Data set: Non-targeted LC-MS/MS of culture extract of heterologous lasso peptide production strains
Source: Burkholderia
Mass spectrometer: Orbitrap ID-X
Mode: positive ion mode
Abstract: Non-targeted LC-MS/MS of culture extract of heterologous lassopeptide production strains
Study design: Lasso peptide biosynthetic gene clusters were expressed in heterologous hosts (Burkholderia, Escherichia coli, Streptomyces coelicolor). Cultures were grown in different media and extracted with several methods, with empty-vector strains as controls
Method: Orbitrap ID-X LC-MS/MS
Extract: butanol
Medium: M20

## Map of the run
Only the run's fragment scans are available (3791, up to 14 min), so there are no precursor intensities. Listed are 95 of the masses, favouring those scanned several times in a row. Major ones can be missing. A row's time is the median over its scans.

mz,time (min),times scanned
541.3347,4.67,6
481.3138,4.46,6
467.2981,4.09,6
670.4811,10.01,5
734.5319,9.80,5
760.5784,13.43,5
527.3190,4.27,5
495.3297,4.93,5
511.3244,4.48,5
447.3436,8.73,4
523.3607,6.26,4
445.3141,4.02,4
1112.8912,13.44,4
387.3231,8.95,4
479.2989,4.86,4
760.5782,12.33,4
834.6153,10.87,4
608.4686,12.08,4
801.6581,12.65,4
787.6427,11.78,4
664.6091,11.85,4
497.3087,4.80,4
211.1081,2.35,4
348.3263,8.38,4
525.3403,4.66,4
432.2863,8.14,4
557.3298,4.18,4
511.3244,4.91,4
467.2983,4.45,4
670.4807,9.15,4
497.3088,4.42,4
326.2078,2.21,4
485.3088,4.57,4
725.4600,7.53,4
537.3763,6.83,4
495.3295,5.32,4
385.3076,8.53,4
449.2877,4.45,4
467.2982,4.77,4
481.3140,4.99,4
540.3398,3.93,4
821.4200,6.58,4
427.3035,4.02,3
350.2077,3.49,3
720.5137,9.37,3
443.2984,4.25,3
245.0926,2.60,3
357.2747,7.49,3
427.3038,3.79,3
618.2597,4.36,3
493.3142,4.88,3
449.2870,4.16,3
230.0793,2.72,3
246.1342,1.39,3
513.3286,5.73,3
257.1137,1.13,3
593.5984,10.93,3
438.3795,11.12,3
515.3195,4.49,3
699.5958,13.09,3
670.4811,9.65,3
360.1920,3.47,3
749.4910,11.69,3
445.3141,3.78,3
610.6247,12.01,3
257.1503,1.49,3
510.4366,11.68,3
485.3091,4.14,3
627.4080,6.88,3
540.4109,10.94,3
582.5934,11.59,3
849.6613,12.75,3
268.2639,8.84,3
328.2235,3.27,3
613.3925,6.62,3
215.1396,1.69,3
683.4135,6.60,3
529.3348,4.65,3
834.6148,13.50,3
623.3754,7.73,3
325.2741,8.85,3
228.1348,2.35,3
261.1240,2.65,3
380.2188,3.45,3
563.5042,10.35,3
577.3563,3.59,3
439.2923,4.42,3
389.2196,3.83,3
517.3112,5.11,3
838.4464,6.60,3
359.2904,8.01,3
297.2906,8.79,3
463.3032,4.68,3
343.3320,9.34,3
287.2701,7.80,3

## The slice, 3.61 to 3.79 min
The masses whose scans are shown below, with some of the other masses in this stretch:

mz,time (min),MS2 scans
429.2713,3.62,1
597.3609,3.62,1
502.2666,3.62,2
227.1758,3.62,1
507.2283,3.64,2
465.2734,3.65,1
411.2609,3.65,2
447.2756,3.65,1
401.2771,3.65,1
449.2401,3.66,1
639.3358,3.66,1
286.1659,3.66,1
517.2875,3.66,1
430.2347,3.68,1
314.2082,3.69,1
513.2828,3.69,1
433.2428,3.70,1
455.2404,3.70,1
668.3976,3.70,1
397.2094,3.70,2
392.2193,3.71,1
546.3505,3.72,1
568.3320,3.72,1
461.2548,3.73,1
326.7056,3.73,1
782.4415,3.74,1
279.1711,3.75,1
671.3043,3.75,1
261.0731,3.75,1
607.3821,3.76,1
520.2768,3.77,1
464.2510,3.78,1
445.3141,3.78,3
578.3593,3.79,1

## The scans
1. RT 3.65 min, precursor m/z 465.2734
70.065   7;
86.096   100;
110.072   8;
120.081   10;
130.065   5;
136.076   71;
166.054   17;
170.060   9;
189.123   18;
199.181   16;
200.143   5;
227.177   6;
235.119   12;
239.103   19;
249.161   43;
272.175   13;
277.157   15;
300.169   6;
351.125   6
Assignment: By mass alone: 136.076 C8H10NO+, 130.065 C9H8N+, 120.081 C8H10N+, 86.096 C5H12N+, 70.065 C4H8N+. Possible markers: 136.076 (tyrosine immonium), 86.096 (leucine or isoleucine immonium).

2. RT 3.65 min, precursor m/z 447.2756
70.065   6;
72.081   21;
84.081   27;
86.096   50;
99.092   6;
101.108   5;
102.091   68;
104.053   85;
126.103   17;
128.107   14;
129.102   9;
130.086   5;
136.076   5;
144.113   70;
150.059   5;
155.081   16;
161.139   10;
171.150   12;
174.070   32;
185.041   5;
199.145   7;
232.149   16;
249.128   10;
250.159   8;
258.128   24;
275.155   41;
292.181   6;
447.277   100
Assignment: By mass alone: 171.150 C9H19N2O+, 161.139 C6H17N4O+, 155.081 C7H11N2O2+, 144.113 C6H14N3O+, 136.076 C8H10NO+, 129.102 C6H13N2O+, 128.107 C7H14NO+, 102.091 C5H12NO+, 101.108 C5H13N2+, 99.092 C5H11N2+, 86.096 C5H12N+, 84.081 C5H10N+, 72.081 C4H10N+, 70.065 C4H8N+. Possible markers: 86.096 (leucine or isoleucine immonium), 84.081 (lysine or pipecolate immonium).

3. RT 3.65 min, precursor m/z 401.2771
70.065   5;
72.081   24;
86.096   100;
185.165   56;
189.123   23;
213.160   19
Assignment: Ion C19H37N4O5+, likely [M+H]+ of C19H36N4O5; structure open.
Assigned peaks: 70.065 C4H8N+; 72.081 C4H10N+; 86.096 C5H12N+; 185.165 C10H21N2O+; 189.123 C8H17N2O3+; 213.160 C11H21N2O2+

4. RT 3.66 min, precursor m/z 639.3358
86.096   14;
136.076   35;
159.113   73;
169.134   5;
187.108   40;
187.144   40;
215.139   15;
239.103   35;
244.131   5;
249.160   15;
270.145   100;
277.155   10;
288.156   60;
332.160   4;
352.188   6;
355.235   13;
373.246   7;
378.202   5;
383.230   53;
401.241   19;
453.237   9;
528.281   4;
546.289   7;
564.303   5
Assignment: Ion C29H47N6O10+, likely [M+H]+ of C29H46N6O10; structure open. Class: Polypeptides.
Assigned peaks: 86.096 C5H12N+; 136.076 C8H10NO+; 159.113 C7H15N2O2+; 169.134 C9H17N2O+; 187.108 C8H15N2O3+; 187.144 C9H19N2O2+; 215.139 C10H19N2O3+; 239.103 C11H15N2O4+; 249.160 C14H21N2O2+; 270.145 C12H20N3O4+; 277.155 C15H21N2O3+; 288.156 C12H22N3O5+; 332.160 C17H22N3O4+; 355.235 C17H31N4O4+; 378.202 C19H28N3O5+; 453.237 C26H33N2O5+; 564.303 C27H42N5O8+ (C2H5NO2 lost)

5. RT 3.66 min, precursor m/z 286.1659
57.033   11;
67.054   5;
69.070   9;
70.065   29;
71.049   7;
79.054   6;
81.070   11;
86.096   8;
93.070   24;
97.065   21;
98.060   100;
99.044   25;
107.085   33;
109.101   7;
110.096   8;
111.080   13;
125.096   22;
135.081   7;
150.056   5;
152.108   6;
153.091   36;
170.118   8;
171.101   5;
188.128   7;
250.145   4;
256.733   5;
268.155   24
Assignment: The ion is C14H24NO5+.
Assigned peaks: 57.033 C3H5O+; 67.054 C5H7+; 69.070 C5H9+; 70.065 C4H8N+; 71.049 C4H7O+; 79.054 C6H7+; 81.070 C6H9+; 86.096 C5H12N+; 93.070 C7H9+; 97.065 C6H9O+; 98.060 C5H8NO+; 99.044 C5H7O2+; 107.085 C8H11+; 109.101 C8H13+; 110.096 C7H12N+; 111.080 C7H11O+; 125.096 C8H13O+; 135.081 C9H11O+; 150.056 C8H8NO2+; 152.108 C9H14NO+; 153.091 C9H13O2+; 170.118 C9H16NO2+; 188.128 C9H18NO3+ (C5H6O2 lost); 268.155 C14H22NO4+ (H2O lost)

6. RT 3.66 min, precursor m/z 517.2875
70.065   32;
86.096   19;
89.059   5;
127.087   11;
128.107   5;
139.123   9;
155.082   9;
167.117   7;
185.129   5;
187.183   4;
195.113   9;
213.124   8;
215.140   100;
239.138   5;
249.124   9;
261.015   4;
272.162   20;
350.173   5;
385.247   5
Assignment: By mass alone: 155.082 C7H11N2O2+, 139.123 C8H15N2+, 127.087 C6H11N2O+, 86.096 C5H12N+, 70.065 C4H8N+. Possible markers: 86.096 (leucine or isoleucine immonium), 70.065 (proline immonium).

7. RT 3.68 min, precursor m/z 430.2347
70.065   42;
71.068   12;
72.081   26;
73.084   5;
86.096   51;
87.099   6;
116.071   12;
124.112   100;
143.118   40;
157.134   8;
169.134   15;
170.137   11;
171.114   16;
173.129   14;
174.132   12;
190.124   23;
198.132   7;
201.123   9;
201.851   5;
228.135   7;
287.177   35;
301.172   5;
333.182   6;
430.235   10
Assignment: By mass alone: 169.134 C9H17N2O+, 157.134 C8H17N2O+, 143.118 C7H15N2O+, 124.112 C8H14N+, 116.071 C5H10NO2+, 86.096 C5H12N+, 72.081 C4H10N+, 70.065 C4H8N+. Possible markers: 86.096 (leucine or isoleucine immonium), 70.065 (proline immonium). Formula candidates: C23H32N3O5+ 0.39.

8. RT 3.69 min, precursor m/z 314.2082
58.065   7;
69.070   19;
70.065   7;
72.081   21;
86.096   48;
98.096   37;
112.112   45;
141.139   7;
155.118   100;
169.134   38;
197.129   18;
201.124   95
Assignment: Ion C15H28N3O4+, likely [M+H]+ of C15H27N3O4; structure open.
Assigned peaks: 58.065 C3H8N+; 69.070 C5H9+; 70.065 C4H8N+; 72.081 C4H10N+; 86.096 C5H12N+; 98.096 C6H12N+; 112.112 C7H14N+; 141.139 C8H17N2+; 155.118 C8H15N2O+; 169.134 C9H17N2O+; 197.129 C10H17N2O2+; 201.124 C9H17N2O3+

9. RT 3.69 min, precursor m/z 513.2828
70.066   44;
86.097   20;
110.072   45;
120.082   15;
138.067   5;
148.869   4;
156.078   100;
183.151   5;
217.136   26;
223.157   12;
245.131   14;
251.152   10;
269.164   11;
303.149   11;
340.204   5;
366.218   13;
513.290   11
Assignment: Ion C26H37N6O5+, likely [M+H]+ of C26H36N6O5; structure open. Class: Polypeptides.
Assigned peaks: 70.066 C4H8N+; 86.097 C5H12N+; 110.072 C5H8N3+; 120.082 C8H10N+; 138.067 C6H8N3O+; 223.157 C13H21NO2+•; 269.164 C15H19N5+•; 303.149 C20H19N2O+; 366.218 C22H28N3O2+

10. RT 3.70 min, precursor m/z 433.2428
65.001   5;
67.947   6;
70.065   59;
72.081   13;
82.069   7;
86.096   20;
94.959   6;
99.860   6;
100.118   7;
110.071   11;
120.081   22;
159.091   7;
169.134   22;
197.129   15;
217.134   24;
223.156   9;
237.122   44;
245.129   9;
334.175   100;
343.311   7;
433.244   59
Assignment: Ion C20H34N4NaO5+, likely [M+Na]+ of C20H34N4O5; structure open. This scan alone may not settle the call.
Assigned peaks: 70.065 C4H8N+; 72.081 C4H10N+; 86.096 C5H12N+; 110.071 C5H8N3+; 120.081 C8H10N+; 159.091 C10H11N2+; 169.134 C9H17N2O+; 197.129 C10H17N2O2+; 217.134 C13H17N2O+; 223.156 C11H19N4O+; 245.129 C14H17N2O2+; 334.175 C17H24N3O4+; 433.244 C20H34N4NaO5+ (precursor)

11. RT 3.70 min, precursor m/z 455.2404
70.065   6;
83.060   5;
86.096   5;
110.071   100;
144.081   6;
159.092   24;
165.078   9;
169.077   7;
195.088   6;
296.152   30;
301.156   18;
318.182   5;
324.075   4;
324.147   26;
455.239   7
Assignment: Ion C23H31N6O4+, likely [M+H]+ of C23H30N6O4; structure open.
Candidates for C23H30N6O4 [M+H]+, with the chance of each: CCC(C)C(NC(=O)C(Cc1c[nH]c2ccccc12)NC(=O)C(N)Cc1cnc[nH]1)C(=O)O 0.11; CC(C)CC(NC(=O)C(Cc1c[nH]c2ccccc12)NC(=O)C(N)Cc1cnc[nH]1)C(=O)O 0.07; not listed 0.82
Assigned peaks: 70.065 C4H8N+; 83.060 C4H7N2+; 86.096 C5H12N+; 110.071 C5H8N3+; 144.081 C10H10N+; 159.092 C10H11N2+; 165.078 C7H9N4O+; 195.088 C8H11N4O2+; 296.152 C18H20N2O2+•; 301.156 C17H21N2O3+; 318.182 C17H24N3O3+; 324.147 C19H20N2O3+•; 455.239 C23H31N6O4+ (precursor)

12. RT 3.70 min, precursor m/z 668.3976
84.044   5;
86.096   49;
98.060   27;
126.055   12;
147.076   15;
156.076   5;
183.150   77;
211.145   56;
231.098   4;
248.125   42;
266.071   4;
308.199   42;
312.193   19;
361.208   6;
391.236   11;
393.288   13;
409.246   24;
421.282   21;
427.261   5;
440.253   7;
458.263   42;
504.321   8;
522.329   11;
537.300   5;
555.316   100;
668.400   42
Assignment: Tentatively CCC(C)C(N)C(=O)N1CCCC1C(=O)N1CCCC1C(=O)NC(CC(C)C)C(=O)NC(C(=O)NC(CCC(N)=O)C(=O)O)C(C)O or a related isomer (C31H53N7O9, [M+H]+).
Candidates for C31H53N7O9 [M+H]+, with the chance of each: CCC(C)C(N)C(=O)N1CCCC1C(=O)N1CCCC1C(=O)NC(CC(C)C)C(=O)NC(C(=O)NC(CCC(N)=O)C(=O)O)C(C)O 0.24; not listed 0.76
Assigned peaks: 84.044 C4H6NO+; 86.096 C5H12N+; 98.060 C5H8NO+; 126.055 C6H8NO2+; 147.076 C5H11N2O3+; 156.076 C6H10N3O2+; 183.150 C10H19N2O+; 211.145 C11H19N2O2+; 231.098 C9H15N2O5+; 312.193 C16H22N7+; 361.208 C15H29N4O6+; 391.236 C22H33NO5+•; 409.246 C22H35NO6+•; 522.329 C26H44N5O6+; 555.316 C30H43N4O6+; 668.400 C31H54N7O9+ (precursor)

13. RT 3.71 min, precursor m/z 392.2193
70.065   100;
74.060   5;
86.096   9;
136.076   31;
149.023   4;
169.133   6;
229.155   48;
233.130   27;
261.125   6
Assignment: Tentatively Tyr-Pro-Ile, CCC(C)C(NC(=O)C1CCCN1C(=O)C(N)Cc1ccc(O)cc1)C(=O)O or a related isomer (C20H29N3O5, [M+H]+).
Candidates for C20H29N3O5 [M+H]+, with the chance of each: Tyr-Pro-Ile, CCC(C)C(NC(=O)C1CCCN1C(=O)C(N)Cc1ccc(O)cc1)C(=O)O 0.19; Tyr-Pro-Leu, CC(C)CC(NC(=O)C1CCCN1C(=O)C(N)Cc1ccc(O)cc1)C(=O)O 0.18; not listed 0.63
Assigned peaks: 70.065 C4H8N+; 74.060 C3H8NO+; 86.096 C5H12N+; 136.076 C8H10NO+; 149.023 C8H5O3+; 169.133 C9H17N2O+; 229.155 C11H21N2O3+

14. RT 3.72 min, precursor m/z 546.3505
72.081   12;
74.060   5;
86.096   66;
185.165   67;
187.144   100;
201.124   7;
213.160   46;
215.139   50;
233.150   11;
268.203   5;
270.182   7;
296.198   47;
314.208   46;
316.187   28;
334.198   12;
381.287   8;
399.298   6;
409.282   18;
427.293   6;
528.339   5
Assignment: Ion C25H48N5O8+, likely [M+H]+ of C25H47N5O8; structure open.
Assigned peaks: 72.081 C4H10N+; 74.060 C3H8NO+; 86.096 C5H12N+; 185.165 C10H21N2O+; 187.144 C9H19N2O2+; 201.124 C9H17N2O3+; 213.160 C11H21N2O2+; 215.139 C10H19N2O3+; 233.150 C10H21N2O4+; 268.203 C14H26N3O2+; 270.182 C13H24N3O3+; 296.198 C15H26N3O3+; 314.208 C15H28N3O4+; 316.187 C14H26N3O5+; 334.198 C14H28N3O6+; 399.298 C20H39N4O4+; 409.282 C21H37N4O4+; 528.339 C25H46N5O7+ (H2O lost)

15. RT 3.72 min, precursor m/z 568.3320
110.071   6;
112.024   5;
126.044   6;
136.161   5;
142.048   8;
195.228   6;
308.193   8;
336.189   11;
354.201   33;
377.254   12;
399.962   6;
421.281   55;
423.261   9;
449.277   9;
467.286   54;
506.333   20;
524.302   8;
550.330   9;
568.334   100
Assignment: Comes out with scan 14, and the two masses fit one molecule, C25H47N5O8, as [M+H]+ there and [M+Na]+ here. The ion is then C25H47N5NaO8+.
Assigned peaks: 110.071 C5H8N3+; 112.024 CH6NO5+; 142.048 C4H9NNaO3+; 449.277 C23H37N4O5+; 467.286 C23H39N4O6+; 506.333 C24H45N5NaO5+ (CH2O3 lost); 568.334 C25H47N5NaO8+ (precursor)

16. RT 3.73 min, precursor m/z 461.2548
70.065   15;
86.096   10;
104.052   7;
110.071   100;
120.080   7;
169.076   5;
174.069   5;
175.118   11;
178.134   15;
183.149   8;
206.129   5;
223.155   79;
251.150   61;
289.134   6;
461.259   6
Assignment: By mass alone: 120.080 C8H10N+, 110.071 C5H8N3+, 86.096 C5H12N+, 70.065 C4H8N+. Possible markers: 110.071 (histidine immonium).

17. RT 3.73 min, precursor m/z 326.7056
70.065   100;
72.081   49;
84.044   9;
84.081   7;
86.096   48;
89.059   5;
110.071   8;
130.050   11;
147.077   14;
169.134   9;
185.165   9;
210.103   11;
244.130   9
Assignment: By mass alone: 110.071 C5H8N3+, 89.059 C4H9O2+, 86.096 C5H12N+, 84.081 C5H10N+, 84.044 C4H6NO+, 72.081 C4H10N+, 70.065 C4H8N+. Possible markers: 86.096 (leucine or isoleucine immonium), 70.065 (proline immonium).

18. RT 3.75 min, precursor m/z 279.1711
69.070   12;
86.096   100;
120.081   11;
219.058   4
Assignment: [M+H]+ of C15H22N2O3; probably H-Leu-Phe-OH, CC(C)CC(N)C(=O)NC(Cc1ccccc1)C(=O)O or a near isomer. Class: Carboxylic acids and derivatives.
Candidates for C15H22N2O3 [M+H]+, with the chance of each: H-Leu-Phe-OH, CC(C)CC(N)C(=O)NC(Cc1ccccc1)C(=O)O 0.34; H-Ile-Phe, CCC(C)C(N)C(=O)NC(Cc1ccccc1)C(=O)O 0.06; not listed 0.60
Assigned peaks: 69.070 C5H9+; 86.096 C5H12N+; 120.081 C8H10N+

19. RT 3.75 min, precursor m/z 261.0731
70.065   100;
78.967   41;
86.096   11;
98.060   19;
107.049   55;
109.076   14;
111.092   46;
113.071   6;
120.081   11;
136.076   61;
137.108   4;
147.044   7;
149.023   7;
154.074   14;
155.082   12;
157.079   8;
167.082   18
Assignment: Formula candidates: C10H17N2O2S2+ 0.83. Assuming C10H17N2O2S2+: fragment formulas: 167.082 C8H11N2O2+, 157.079 C7H13N2S+, 155.082 C7H11N2O2+, 137.108 C8H13N2+, 136.076 C8H10NO+, 120.081 C8H10N+, 113.071 C5H9N2O+, 111.092 C6H11N2+, 109.076 C6H9N2+, 107.049 C7H7O+, 98.060 C5H8NO+, 86.096 C5H12N+, 78.967 CH3S2+, 70.065 C4H8N+.

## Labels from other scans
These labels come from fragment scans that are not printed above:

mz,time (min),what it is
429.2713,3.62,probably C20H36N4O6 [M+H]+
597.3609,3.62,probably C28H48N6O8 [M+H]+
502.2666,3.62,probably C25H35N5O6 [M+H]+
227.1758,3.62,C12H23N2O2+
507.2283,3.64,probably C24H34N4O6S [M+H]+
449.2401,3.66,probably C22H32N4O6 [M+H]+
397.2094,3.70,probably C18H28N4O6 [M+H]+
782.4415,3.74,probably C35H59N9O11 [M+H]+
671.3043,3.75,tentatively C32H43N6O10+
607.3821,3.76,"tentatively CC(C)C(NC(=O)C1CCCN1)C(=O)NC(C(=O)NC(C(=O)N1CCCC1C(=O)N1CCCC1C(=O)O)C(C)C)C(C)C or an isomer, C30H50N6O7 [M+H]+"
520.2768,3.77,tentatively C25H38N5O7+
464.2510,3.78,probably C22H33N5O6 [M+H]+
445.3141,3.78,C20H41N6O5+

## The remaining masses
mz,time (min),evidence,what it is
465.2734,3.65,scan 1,unassigned
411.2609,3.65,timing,probably [M+H]+ of the molecule that gives 433.2428 (C20H34N4O5)
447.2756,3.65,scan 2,unassigned
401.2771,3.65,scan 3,probably C19H36N4O5 [M+H]+
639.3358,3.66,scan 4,probably C29H46N6O10 [M+H]+
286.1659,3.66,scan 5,C14H24NO5+
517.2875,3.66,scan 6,unassigned
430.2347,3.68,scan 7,unassigned
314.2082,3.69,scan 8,probably C15H27N3O4 [M+H]+
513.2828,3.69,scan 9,probably C26H36N6O5 [M+H]+
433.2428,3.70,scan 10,probably C20H34N4O5 [M+Na]+
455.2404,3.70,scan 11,probably C23H30N6O4 [M+H]+
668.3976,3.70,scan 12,"tentatively CCC(C)C(N)C(=O)N1CCCC1C(=O)N1CCCC1C(=O)NC(CC(C)C)C(=O)NC(C(=O)NC(CCC(N)=O)C(=O)O)C(C)O or an isomer, C31H53N7O9 [M+H]+"
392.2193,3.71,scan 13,"tentatively Tyr-Pro-Ile or an isomer, C20H29N3O5 [M+H]+"
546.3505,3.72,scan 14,probably C25H47N5O8 [M+H]+
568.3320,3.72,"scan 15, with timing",probably [M+Na]+ of the molecule that gives 546.3505 (C25H47N5O8)
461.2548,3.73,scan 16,unassigned
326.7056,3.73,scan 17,unassigned
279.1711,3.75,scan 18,"likely H-Leu-Phe-OH or an isomer, C15H22N2O3 [M+H]+"
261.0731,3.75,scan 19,unassigned
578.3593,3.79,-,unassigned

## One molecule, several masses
- At 3.70 min, 2 masses probably come from one molecule, C20H34N4O5: 433.2428 [M+Na]+ and 411.2609 [M+H]+.
- At 3.72 min, 2 masses probably come from one molecule, C25H47N5O8: 546.3505 [M+H]+ and 568.3320 [M+Na]+.